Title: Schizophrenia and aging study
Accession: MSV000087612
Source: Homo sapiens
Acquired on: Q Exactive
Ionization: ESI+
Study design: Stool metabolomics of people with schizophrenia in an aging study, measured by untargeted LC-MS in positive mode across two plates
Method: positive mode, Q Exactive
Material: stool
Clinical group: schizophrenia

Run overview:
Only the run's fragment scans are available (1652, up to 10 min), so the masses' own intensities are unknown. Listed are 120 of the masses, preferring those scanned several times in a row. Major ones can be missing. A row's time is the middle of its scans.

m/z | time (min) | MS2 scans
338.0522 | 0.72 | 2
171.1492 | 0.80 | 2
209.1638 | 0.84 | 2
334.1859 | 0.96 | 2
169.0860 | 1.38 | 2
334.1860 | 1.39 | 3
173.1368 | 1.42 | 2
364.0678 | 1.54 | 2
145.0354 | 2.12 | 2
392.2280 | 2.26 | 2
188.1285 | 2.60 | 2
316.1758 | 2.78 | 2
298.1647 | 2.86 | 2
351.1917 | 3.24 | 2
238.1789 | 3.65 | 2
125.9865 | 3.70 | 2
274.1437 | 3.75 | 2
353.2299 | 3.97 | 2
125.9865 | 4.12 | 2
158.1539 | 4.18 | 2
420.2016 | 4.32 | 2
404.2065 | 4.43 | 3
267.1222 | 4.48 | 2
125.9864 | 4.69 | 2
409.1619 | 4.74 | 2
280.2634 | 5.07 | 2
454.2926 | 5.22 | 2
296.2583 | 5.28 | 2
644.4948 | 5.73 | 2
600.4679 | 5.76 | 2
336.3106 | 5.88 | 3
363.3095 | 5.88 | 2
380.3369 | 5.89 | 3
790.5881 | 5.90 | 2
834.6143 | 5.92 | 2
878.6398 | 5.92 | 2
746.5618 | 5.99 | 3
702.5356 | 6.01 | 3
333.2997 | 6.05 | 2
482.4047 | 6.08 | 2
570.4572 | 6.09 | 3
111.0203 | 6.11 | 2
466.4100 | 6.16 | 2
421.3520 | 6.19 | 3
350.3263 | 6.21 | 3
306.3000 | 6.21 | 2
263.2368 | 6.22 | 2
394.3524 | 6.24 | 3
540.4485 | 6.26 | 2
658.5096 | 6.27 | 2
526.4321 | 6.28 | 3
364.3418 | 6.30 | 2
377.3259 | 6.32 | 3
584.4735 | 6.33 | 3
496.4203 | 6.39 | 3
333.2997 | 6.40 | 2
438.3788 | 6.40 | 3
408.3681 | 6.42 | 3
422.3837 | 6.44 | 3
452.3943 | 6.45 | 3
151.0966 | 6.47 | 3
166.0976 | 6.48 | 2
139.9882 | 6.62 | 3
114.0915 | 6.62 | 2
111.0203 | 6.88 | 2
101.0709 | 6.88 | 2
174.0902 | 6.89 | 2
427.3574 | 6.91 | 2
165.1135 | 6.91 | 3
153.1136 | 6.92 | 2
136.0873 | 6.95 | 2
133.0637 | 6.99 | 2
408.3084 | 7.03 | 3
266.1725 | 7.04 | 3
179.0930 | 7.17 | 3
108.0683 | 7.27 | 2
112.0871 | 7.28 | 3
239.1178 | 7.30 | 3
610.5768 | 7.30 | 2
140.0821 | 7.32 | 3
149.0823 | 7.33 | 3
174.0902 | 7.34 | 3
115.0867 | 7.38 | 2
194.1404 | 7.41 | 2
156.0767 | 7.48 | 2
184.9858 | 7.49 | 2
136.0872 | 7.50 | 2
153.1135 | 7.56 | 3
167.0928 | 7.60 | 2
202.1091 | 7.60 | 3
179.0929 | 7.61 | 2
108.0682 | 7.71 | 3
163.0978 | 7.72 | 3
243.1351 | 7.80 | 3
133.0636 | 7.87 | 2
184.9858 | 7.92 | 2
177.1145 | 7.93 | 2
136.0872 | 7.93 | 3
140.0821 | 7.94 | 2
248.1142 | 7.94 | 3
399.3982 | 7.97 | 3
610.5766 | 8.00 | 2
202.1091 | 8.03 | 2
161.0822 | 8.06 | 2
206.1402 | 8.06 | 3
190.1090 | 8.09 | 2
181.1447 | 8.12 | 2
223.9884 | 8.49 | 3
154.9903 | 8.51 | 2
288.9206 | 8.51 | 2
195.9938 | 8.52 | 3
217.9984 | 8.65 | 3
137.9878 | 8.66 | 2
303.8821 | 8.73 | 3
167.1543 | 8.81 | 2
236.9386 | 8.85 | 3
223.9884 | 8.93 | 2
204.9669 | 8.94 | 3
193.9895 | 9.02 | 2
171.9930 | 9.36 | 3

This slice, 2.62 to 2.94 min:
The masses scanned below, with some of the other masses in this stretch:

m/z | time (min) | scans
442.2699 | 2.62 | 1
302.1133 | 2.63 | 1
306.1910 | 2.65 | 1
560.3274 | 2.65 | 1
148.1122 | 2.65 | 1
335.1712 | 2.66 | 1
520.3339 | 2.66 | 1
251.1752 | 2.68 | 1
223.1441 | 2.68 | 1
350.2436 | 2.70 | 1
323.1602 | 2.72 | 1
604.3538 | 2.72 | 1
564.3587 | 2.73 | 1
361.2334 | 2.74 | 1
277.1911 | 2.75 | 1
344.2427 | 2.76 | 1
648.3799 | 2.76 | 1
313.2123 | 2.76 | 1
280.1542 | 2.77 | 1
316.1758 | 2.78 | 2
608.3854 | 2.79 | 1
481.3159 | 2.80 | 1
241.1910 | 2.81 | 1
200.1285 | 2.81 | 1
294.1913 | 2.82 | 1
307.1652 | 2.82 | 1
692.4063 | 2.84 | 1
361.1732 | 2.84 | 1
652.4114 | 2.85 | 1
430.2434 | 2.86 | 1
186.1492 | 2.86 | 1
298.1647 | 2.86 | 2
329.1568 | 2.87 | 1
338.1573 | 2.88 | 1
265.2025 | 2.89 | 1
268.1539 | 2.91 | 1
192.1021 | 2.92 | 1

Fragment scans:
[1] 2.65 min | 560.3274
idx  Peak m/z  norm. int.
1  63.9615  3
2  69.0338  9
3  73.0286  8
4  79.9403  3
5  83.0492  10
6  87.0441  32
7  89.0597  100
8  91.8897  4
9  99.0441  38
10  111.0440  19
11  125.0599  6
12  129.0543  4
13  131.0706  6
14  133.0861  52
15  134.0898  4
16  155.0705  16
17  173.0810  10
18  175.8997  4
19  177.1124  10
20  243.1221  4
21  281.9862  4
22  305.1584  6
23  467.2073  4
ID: Ion C24H50NO13+, likely [M+NH4]+ of C24H46O13; structure open. Estimated probability 0.97.
Fragment ions:
m/z 69.0338 C4H5O+
m/z 73.0286 C3H5O2+
m/z 83.0492 C5H7O+
m/z 87.0441 C4H7O2+
m/z 89.0597 C4H9O2+
m/z 99.0441 C5H7O2+
m/z 111.0440 C6H7O2+
m/z 125.0599 C7H9O2+
m/z 131.0706 C6H11O3+
m/z 133.0861 C6H13O3+
m/z 155.0705 C8H11O3+
m/z 173.0810 C8H13O4+
m/z 177.1124 C8H17O4+
m/z 243.1221 C12H19O5+

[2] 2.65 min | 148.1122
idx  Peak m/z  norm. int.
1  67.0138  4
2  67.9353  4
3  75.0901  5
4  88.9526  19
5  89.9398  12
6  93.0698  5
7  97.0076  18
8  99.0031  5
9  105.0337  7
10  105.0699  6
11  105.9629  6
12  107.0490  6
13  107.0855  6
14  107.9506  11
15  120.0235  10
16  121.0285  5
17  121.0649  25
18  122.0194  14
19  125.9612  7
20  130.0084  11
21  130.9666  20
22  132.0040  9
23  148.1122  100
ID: Tentative composition C10H14N+. This spectrum alone may not be enough to confirm it.

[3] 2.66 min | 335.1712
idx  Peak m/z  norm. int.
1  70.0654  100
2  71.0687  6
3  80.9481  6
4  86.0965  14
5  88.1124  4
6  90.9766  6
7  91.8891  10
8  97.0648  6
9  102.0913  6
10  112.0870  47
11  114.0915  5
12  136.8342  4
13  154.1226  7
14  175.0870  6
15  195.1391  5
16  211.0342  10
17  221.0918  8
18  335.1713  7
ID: Tentative composition C16H23N4O4+. Estimated probability 0.63.
Fragment ions:
m/z 70.0654 C4H8N+
m/z 86.0965 C5H12N+
m/z 88.1124 C5H14N+
m/z 97.0648 C6H9O+
m/z 102.0913 C5H12NO+
m/z 112.0870 C5H10N3+
m/z 154.1226 C9H16NO+
m/z 175.0870 C10H11N2O+
m/z 221.0918 C11H13N2O3+
m/z 335.1713 C16H23N4O4+ precursor

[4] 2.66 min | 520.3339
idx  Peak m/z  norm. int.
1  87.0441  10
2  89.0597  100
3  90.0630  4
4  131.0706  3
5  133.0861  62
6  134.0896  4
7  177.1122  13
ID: [M+NH4]+ of undecaethylene glycol (C22H46O12); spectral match. C(COCCOCCOCCO)OCCOCCOCCOCCOCCOCCOCCO Stereochemistry is not determined. (Organic oxygen compounds / Organooxygen compounds).
Fragment ions:
m/z 87.0441 C4H7O2+
m/z 89.0597 C4H9O2+ from *CCOCCO
m/z 131.0706 C6H11O3+
m/z 133.0861 C6H13O3+ from *CCOCCOCCO
m/z 177.1122 C8H17O4+ from *CCOCCOCCOCCO

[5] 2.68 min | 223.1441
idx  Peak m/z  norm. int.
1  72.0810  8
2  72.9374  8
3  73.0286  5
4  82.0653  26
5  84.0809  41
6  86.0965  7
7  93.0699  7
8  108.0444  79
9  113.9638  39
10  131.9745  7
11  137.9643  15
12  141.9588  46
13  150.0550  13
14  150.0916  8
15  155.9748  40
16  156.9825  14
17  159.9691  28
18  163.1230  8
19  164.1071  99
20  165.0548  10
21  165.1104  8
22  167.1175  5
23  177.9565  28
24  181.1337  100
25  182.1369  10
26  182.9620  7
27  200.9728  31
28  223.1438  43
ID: Ion formula C12H19N2O2+; adduct and structure open. Estimated probability 0.98.
Fragment ions:
m/z 72.0810 C4H10N+
m/z 73.0286 C3H5O2+
m/z 82.0653 C5H8N+
m/z 84.0809 C5H10N+
m/z 86.0965 C5H12N+
m/z 93.0699 C7H9+
m/z 108.0444 C6H6NO+
m/z 150.0550 C8H8NO2+
m/z 150.0916 C9H12NO+
m/z 163.1230 C10H15N2+
m/z 164.1071 C10H14NO+
m/z 167.1175 C9H15N2O+
m/z 181.1337 C10H17N2O+
m/z 223.1438 C12H19N2O2+ precursor

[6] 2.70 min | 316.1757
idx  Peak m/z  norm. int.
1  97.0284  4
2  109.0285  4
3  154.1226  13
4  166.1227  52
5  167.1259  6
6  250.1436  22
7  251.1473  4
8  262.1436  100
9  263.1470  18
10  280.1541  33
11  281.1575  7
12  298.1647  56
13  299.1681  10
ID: Ion C15H26NO6+, likely [M+H]+ of C15H25NO6; structure open. Estimated probability 0.86.
Candidates for C15H25NO6 [M+H]+, with the chance of each:
O=C(CN1CC2(CCCCC2)CC1=O)C(O)C(O)C(O)CO (in silico) (0.15)
something else (0.85)
Fragment ions:
m/z 97.0284 C5H5O2+
m/z 109.0285 C6H5O2+
m/z 154.1226 C9H16NO+
m/z 166.1227 C10H16NO+
m/z 250.1436 C14H20NO3+
m/z 262.1436 C15H20NO3+
m/z 280.1541 C15H22NO4+
m/z 298.1647 C15H24NO5+

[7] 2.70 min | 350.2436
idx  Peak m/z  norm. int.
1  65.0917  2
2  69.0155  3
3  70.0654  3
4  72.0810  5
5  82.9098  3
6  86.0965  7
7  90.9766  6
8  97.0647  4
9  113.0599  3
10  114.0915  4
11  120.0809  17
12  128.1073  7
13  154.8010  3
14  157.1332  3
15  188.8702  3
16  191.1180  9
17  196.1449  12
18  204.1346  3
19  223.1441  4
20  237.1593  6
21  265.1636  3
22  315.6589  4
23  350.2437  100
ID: Formula candidates: C19H32N3O3+ 0.57. Top candidate: [M+H]+ of C19H31N3O3. Under C19H32N3O3+: assigned product ions: 237.1593 C13H21N2O2+, 223.1441 C12H19N2O2+, 204.1346 C8H18N3O3+, 196.1449 C10H18N3O+, 191.1180 C11H15N2O+, 157.1332 C8H17N2O+, 128.1073 C7H14NO+, 120.0809 C8H10N+, 114.0915 C6H12NO+, 113.0599 C6H9O2+, 97.0647 C6H9O+, 86.0965 C5H12N+, 72.0810 C4H10N+, 70.0654 C4H8N+. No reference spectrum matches.

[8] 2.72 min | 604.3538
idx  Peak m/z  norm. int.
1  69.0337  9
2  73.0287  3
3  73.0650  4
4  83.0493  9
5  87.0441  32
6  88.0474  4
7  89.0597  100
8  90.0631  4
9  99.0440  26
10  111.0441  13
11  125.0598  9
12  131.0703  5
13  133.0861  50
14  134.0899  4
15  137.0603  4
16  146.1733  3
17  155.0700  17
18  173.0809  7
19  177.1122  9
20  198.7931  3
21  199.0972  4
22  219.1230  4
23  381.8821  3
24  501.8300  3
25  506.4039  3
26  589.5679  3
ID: Ion C26H54NO14+, likely [M+NH4]+ of C26H50O14; structure open. Estimated probability 0.92.
Fragment ions:
m/z 69.0337 C4H5O+
m/z 83.0493 C5H7O+
m/z 87.0441 C4H7O2+
m/z 89.0597 C4H9O2+
m/z 99.0440 C5H7O2+
m/z 111.0441 C6H7O2+
m/z 125.0598 C7H9O2+
m/z 131.0703 C6H11O3+
m/z 133.0861 C6H13O3+
m/z 155.0700 C8H11O3+
m/z 173.0809 C8H13O4+
m/z 177.1122 C8H17O4+

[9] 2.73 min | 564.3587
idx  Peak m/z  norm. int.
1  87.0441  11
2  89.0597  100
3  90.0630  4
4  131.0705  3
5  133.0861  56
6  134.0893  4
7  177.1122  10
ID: [M+NH4]+ of dodecaethylene glycol (C24H50O13); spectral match. OCCOCCOCCOCCOCCOCCOCCOCCOCCOCCOCCOCCO Stereochemistry is not determined. Belongs to Organic oxygen compounds / Organooxygen compounds.
Fragment ions:
m/z 87.0441 C4H7O2+
m/z 89.0597 C4H9O2+ from *CCOCCO
m/z 131.0705 C6H11O3+
m/z 133.0861 C6H13O3+ from *CCOCCOCCO
m/z 177.1122 C8H17O4+ from *CCOCCOCCOCCO

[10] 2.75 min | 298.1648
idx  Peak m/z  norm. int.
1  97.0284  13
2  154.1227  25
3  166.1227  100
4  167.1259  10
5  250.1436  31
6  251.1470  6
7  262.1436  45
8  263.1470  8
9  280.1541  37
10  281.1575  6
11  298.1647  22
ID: Comes out with scan 6, and the two masses fit one molecule, C15H25NO6, as [M+H]+ there and [M+H-H2O]+ here. So this ion is probably C15H24NO5+.
Fragment ions:
m/z 97.0284 C5H5O2+
m/z 154.1227 C9H16NO+
m/z 166.1227 C10H16NO+
m/z 250.1436 C14H20NO3+
m/z 262.1436 C15H20NO3+
m/z 280.1541 C15H22NO4+
m/z 298.1647 C15H24NO5+ precursor

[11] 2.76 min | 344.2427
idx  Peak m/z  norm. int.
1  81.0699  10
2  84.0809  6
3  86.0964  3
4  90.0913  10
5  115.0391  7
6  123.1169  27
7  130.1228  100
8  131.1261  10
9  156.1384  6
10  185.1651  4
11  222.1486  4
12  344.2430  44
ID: Ion C18H34NO5+, likely [M+H]+ of C18H33NO5; structure open. Estimated probability 0.93.
Fragment ions:
m/z 81.0699 C6H9+
m/z 84.0809 C5H10N+
m/z 90.0913 C4H12NO+
m/z 115.0391 C5H7O3+
m/z 123.1169 C9H15+
m/z 130.1228 C7H16NO+
m/z 156.1384 C9H18NO+
m/z 344.2430 C18H34NO5+ precursor

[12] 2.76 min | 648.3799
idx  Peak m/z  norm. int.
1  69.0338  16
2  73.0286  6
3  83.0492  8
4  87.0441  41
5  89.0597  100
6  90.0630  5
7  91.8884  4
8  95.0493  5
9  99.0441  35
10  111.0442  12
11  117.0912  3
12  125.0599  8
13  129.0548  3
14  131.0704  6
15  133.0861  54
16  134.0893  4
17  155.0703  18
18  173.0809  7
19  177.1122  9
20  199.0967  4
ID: Ion C28H58NO15+, likely [M+NH4]+ of C28H54O15; structure open. Estimated probability 0.94.
Candidates for C28H54O15 [M+NH4]+, with the chance of each:
OCCOCCOCCOCCOCCOCCOC1COC2C(OCCOCCOCCOCCOCCO)COC12 (in silico) (0.14)
something else (0.86)
Fragment ions:
m/z 69.0338 C4H5O+
m/z 73.0286 C3H5O2+
m/z 83.0492 C5H7O+
m/z 87.0441 C4H7O2+
m/z 89.0597 C4H9O2+
m/z 95.0493 C6H7O+
m/z 99.0441 C5H7O2+
m/z 111.0442 C6H7O2+
m/z 125.0599 C7H9O2+
m/z 131.0704 C6H11O3+
m/z 133.0861 C6H13O3+
m/z 155.0703 C8H11O3+
m/z 173.0809 C8H13O4+
m/z 177.1122 C8H17O4+

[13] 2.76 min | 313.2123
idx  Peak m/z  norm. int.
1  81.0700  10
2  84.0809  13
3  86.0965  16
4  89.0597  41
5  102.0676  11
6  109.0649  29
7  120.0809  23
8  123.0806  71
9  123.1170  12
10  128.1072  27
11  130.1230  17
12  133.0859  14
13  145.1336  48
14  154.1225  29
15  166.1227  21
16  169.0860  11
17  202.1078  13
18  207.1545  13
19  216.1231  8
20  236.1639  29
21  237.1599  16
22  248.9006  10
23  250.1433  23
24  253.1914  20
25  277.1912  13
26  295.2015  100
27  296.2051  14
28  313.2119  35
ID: Tentative composition C16H29N2O4+. Estimated probability 0.87.
Fragment ions:
m/z 81.0700 C6H9+
m/z 84.0809 C5H10N+
m/z 86.0965 C5H12N+
m/z 109.0649 C7H9O+
m/z 120.0809 C8H10N+
m/z 123.0806 C8H11O+
m/z 123.1170 C9H15+
m/z 128.1072 C7H14NO+
m/z 130.1230 C7H16NO+
m/z 145.1336 C7H17N2O+
m/z 154.1225 C9H16NO+
m/z 166.1227 C10H16NO+
m/z 169.0860 C9H13O3+
m/z 202.1078 C9H16NO4+
m/z 216.1231 C10H18NO4+
m/z 236.1639 C14H22NO2+
m/z 237.1599 C13H21N2O2+
m/z 250.1433 C14H20NO3+
m/z 253.1914 C14H25N2O2+
m/z 277.1912 C16H25N2O2+
m/z 295.2015 C16H27N2O3+
m/z 313.2119 C16H29N2O4+ precursor

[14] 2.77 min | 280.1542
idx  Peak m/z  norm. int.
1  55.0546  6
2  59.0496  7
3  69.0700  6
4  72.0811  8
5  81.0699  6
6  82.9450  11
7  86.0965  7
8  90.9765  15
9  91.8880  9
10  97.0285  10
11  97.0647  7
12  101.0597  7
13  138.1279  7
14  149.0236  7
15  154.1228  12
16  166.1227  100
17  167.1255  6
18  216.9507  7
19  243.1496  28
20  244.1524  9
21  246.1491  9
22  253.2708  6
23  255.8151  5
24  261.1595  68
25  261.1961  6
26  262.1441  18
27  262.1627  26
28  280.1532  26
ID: Appears at about the same time as scan 6, and the two masses fit one molecule, C15H25NO6, as [M+H]+ there and [M+H-2H2O]+ here. That would make the ion C15H22NO4+.

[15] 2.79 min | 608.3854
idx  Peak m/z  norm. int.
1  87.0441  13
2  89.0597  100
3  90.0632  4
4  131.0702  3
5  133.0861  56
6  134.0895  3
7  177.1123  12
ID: [M+NH4]+ of C26H54O14. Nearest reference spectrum HO-PEG13-OH, OCCOCCOCCOCCOCCOCCOCCOCCOCCOCCOCCOCCOCCO; the fit is partial, so an isomer is as likely.
Fragment ions:
m/z 87.0441 C4H7O2+
m/z 89.0597 C4H9O2+
m/z 133.0861 C6H13O3+
m/z 177.1123 C8H17O4+

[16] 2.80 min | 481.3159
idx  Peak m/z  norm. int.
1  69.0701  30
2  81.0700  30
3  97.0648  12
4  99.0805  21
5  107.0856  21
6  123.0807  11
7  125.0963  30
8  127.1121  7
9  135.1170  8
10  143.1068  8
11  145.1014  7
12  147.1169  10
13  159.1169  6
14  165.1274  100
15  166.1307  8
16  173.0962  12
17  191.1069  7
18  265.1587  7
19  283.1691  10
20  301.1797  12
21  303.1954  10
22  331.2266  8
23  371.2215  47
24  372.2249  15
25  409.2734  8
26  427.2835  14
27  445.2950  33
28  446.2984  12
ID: Tentative: Ecdysterone (C27H44O7, [M+H]+), CC(C)(O)CCC(O)C(C)(O)C1CCC2(O)C3=CC(=O)C4CC(O)C(O)CC4(C)C3CCC12C, or a close isomer. Alternative with the same formula: CC(C)(O)CCC(O)C(C)(O)C1CCC2(O)C3=C(CCC12C)C1(C)CC(O)C(O)CC1C(=O)C3. Class: Steroids and steroid derivatives.
Fragment ions:
m/z 69.0701 C5H9+
m/z 81.0700 C6H9+
m/z 97.0648 C6H9O+
m/z 99.0805 C6H11O+
m/z 107.0856 C8H11+
m/z 123.0807 C8H11O+
m/z 125.0963 C8H13O+
m/z 127.1121 C8H15O+
m/z 143.1068 C8H15O2+
m/z 145.1014 C11H13+
m/z 147.1169 C11H15+
m/z 159.1169 C12H15+
m/z 165.1274 C11H17O+
m/z 173.0962 C12H13O+
m/z 191.1069 C12H15O2+
m/z 303.1954 C19H27O3+
m/z 409.2734 C27H37O3+
m/z 427.2835 C27H39O4+
m/z 445.2950 C27H41O5+

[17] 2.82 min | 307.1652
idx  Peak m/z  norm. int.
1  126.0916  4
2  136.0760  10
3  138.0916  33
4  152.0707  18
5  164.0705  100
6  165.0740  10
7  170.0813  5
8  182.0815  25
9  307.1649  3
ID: Ion formula C16H23N2O4+; adduct and structure open. Estimated probability 0.99.
Fragment ions:
m/z 126.0916 C7H12NO+
m/z 136.0760 C8H10NO+
m/z 138.0916 C8H12NO+
m/z 152.0707 C8H10NO2+
m/z 164.0705 C9H10NO2+
m/z 170.0813 C8H12NO3+
m/z 182.0815 C9H12NO3+
m/z 307.1649 C16H23N2O4+ precursor

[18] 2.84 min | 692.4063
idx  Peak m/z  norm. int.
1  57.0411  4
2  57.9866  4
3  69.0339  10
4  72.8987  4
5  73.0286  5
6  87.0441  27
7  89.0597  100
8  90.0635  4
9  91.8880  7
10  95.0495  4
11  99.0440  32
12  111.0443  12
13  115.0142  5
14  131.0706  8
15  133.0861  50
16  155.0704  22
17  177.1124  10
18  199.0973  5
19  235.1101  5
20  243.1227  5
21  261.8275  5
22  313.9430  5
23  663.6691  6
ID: Ion C30H62NO16+, likely [M+NH4]+ of C30H58O16; structure open. Estimated probability 0.93.
Fragment ions:
m/z 69.0339 C4H5O+
m/z 73.0286 C3H5O2+
m/z 87.0441 C4H7O2+
m/z 89.0597 C4H9O2+
m/z 95.0495 C6H7O+
m/z 99.0440 C5H7O2+
m/z 111.0443 C6H7O2+
m/z 131.0706 C6H11O3+
m/z 133.0861 C6H13O3+
m/z 155.0704 C8H11O3+
m/z 177.1124 C8H17O4+
m/z 199.0973 C10H15O4+
m/z 243.1227 C12H19O5+

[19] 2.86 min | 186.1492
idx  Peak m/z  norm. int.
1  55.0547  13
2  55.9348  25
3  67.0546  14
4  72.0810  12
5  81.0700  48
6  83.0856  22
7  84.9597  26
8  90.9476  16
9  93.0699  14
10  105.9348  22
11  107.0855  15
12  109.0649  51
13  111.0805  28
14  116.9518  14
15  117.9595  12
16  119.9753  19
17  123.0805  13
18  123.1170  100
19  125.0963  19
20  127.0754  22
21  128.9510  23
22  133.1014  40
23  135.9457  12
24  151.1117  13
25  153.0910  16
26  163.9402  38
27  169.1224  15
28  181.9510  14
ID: Ion C10H20NO2+, likely [M+NH4]+ of C10H16O2; structure open. Estimated probability 0.95.
Candidates for C10H16O2 [M+NH4]+, with the chance of each:
3,6-dimethyl-octahydro-1-benzofuran-2-one, CC1CCC2C(C1)OC(=O)C2C (0.11)
CC1COC(=O)C2C(C)CCC12 (0.07)
Iridodial, CC(C=O)C1CCC(C)C1C=O (0.06)
something else (0.76)
Fragment ions:
m/z 55.0547 C4H7+
m/z 67.0546 C5H7+
m/z 81.0700 C6H9+
m/z 83.0856 C6H11+
m/z 93.0699 C7H9+
m/z 107.0855 C8H11+
m/z 109.0649 C7H9O+
m/z 111.0805 C7H11O+
m/z 123.0805 C8H11O+
m/z 123.1170 C9H15+
m/z 125.0963 C8H13O+
m/z 127.0754 C7H11O2+
m/z 133.1014 C10H13+
m/z 151.1117 C10H15O+
m/z 169.1224 C10H17O2+

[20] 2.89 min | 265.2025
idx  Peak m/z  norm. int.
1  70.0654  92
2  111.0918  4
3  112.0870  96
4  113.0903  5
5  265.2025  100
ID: Formula candidates: C14H25N4O+ 0.75. Top candidate: [M+H]+ of C14H24N4O. Under C14H25N4O+: fragment formulas: 112.0870 C5H10N3+, 111.0918 C6H11N2+, 70.0654 C4H8N+. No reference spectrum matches.

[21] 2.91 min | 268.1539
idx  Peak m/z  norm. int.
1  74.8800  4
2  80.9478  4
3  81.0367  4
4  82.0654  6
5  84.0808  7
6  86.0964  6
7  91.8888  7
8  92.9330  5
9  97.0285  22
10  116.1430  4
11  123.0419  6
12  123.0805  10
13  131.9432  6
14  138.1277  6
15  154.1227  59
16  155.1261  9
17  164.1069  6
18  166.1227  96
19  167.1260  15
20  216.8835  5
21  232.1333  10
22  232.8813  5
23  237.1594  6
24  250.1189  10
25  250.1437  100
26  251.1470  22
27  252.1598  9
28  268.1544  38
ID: Ion C14H22NO4+, likely [M+H]+ of C14H21NO4; structure open. Estimated probability 0.94.
Fragment ions:
m/z 82.0654 C5H8N+
m/z 84.0808 C5H10N+
m/z 86.0964 C5H12N+
m/z 97.0285 C5H5O2+
m/z 116.1430 C7H18N+
m/z 123.0805 C8H11O+
m/z 138.1277 C9H16N+
m/z 154.1227 C9H16NO+
m/z 164.1069 C10H14NO+
m/z 166.1227 C10H16NO+
m/z 232.1333 C14H18NO2+
m/z 250.1437 C14H20NO3+
m/z 268.1544 C14H22NO4+ precursor

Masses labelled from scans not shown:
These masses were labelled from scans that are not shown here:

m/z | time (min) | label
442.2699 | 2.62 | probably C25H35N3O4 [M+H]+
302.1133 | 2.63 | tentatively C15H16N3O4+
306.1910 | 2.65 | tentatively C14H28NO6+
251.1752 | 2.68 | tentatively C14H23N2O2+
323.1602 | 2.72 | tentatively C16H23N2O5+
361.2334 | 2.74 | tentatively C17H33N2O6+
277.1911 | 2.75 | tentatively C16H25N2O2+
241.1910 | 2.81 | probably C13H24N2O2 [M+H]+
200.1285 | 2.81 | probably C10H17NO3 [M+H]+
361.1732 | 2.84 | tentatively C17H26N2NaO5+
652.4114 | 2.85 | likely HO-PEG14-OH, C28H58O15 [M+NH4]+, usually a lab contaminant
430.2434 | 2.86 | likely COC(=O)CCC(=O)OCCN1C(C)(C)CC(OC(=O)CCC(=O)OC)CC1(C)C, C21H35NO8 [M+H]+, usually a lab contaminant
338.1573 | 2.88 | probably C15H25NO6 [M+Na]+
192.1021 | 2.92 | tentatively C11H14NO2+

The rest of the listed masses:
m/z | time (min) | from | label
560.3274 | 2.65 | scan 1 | probably C24H46O13 [M+NH4]+
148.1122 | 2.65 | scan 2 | tentatively C10H14N+
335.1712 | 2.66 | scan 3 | tentatively C16H23N4O4+
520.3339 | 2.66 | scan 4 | putatively undecaethylene glycol, C22H46O12 [M+NH4]+, usually a lab contaminant
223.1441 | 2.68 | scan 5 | C12H19N2O2+
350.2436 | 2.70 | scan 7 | unknown
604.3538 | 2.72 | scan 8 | probably C26H50O14 [M+NH4]+
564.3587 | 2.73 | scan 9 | putatively dodecaethylene glycol, C24H50O13 [M+NH4]+, usually a lab contaminant
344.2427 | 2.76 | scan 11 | probably C18H33NO5 [M+H]+
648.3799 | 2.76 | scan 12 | probably C28H54O15 [M+NH4]+
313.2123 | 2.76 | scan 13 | tentatively C16H29N2O4+
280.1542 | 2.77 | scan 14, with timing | probably [M+H-2H2O]+ of the molecule that gives 316.1758 (C15H25NO6)
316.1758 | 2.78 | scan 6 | probably C15H25NO6 [M+H]+
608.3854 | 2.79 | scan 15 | tentatively HO-PEG13-OH or an isomer, C26H54O14 [M+NH4]+, usually a lab contaminant
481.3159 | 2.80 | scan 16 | tentatively Ecdysterone or an isomer, C27H44O7 [M+H]+
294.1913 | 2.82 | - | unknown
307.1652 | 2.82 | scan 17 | C16H23N2O4+
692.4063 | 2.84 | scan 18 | probably C30H58O16 [M+NH4]+
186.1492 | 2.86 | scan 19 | probably C10H16O2 [M+NH4]+
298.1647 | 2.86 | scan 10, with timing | probably [M+H-H2O]+ of the molecule that gives 316.1758 (C15H25NO6)
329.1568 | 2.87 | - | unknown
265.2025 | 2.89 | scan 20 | unknown
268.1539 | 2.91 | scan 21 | probably C14H21NO4 [M+H]+

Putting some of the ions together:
- At 2.78 min, 3 masses probably come from one molecule, C15H25NO6: 316.1758 [M+H]+, 298.1647 [M+H-H2O]+ and 280.1542 [M+H-2H2O]+.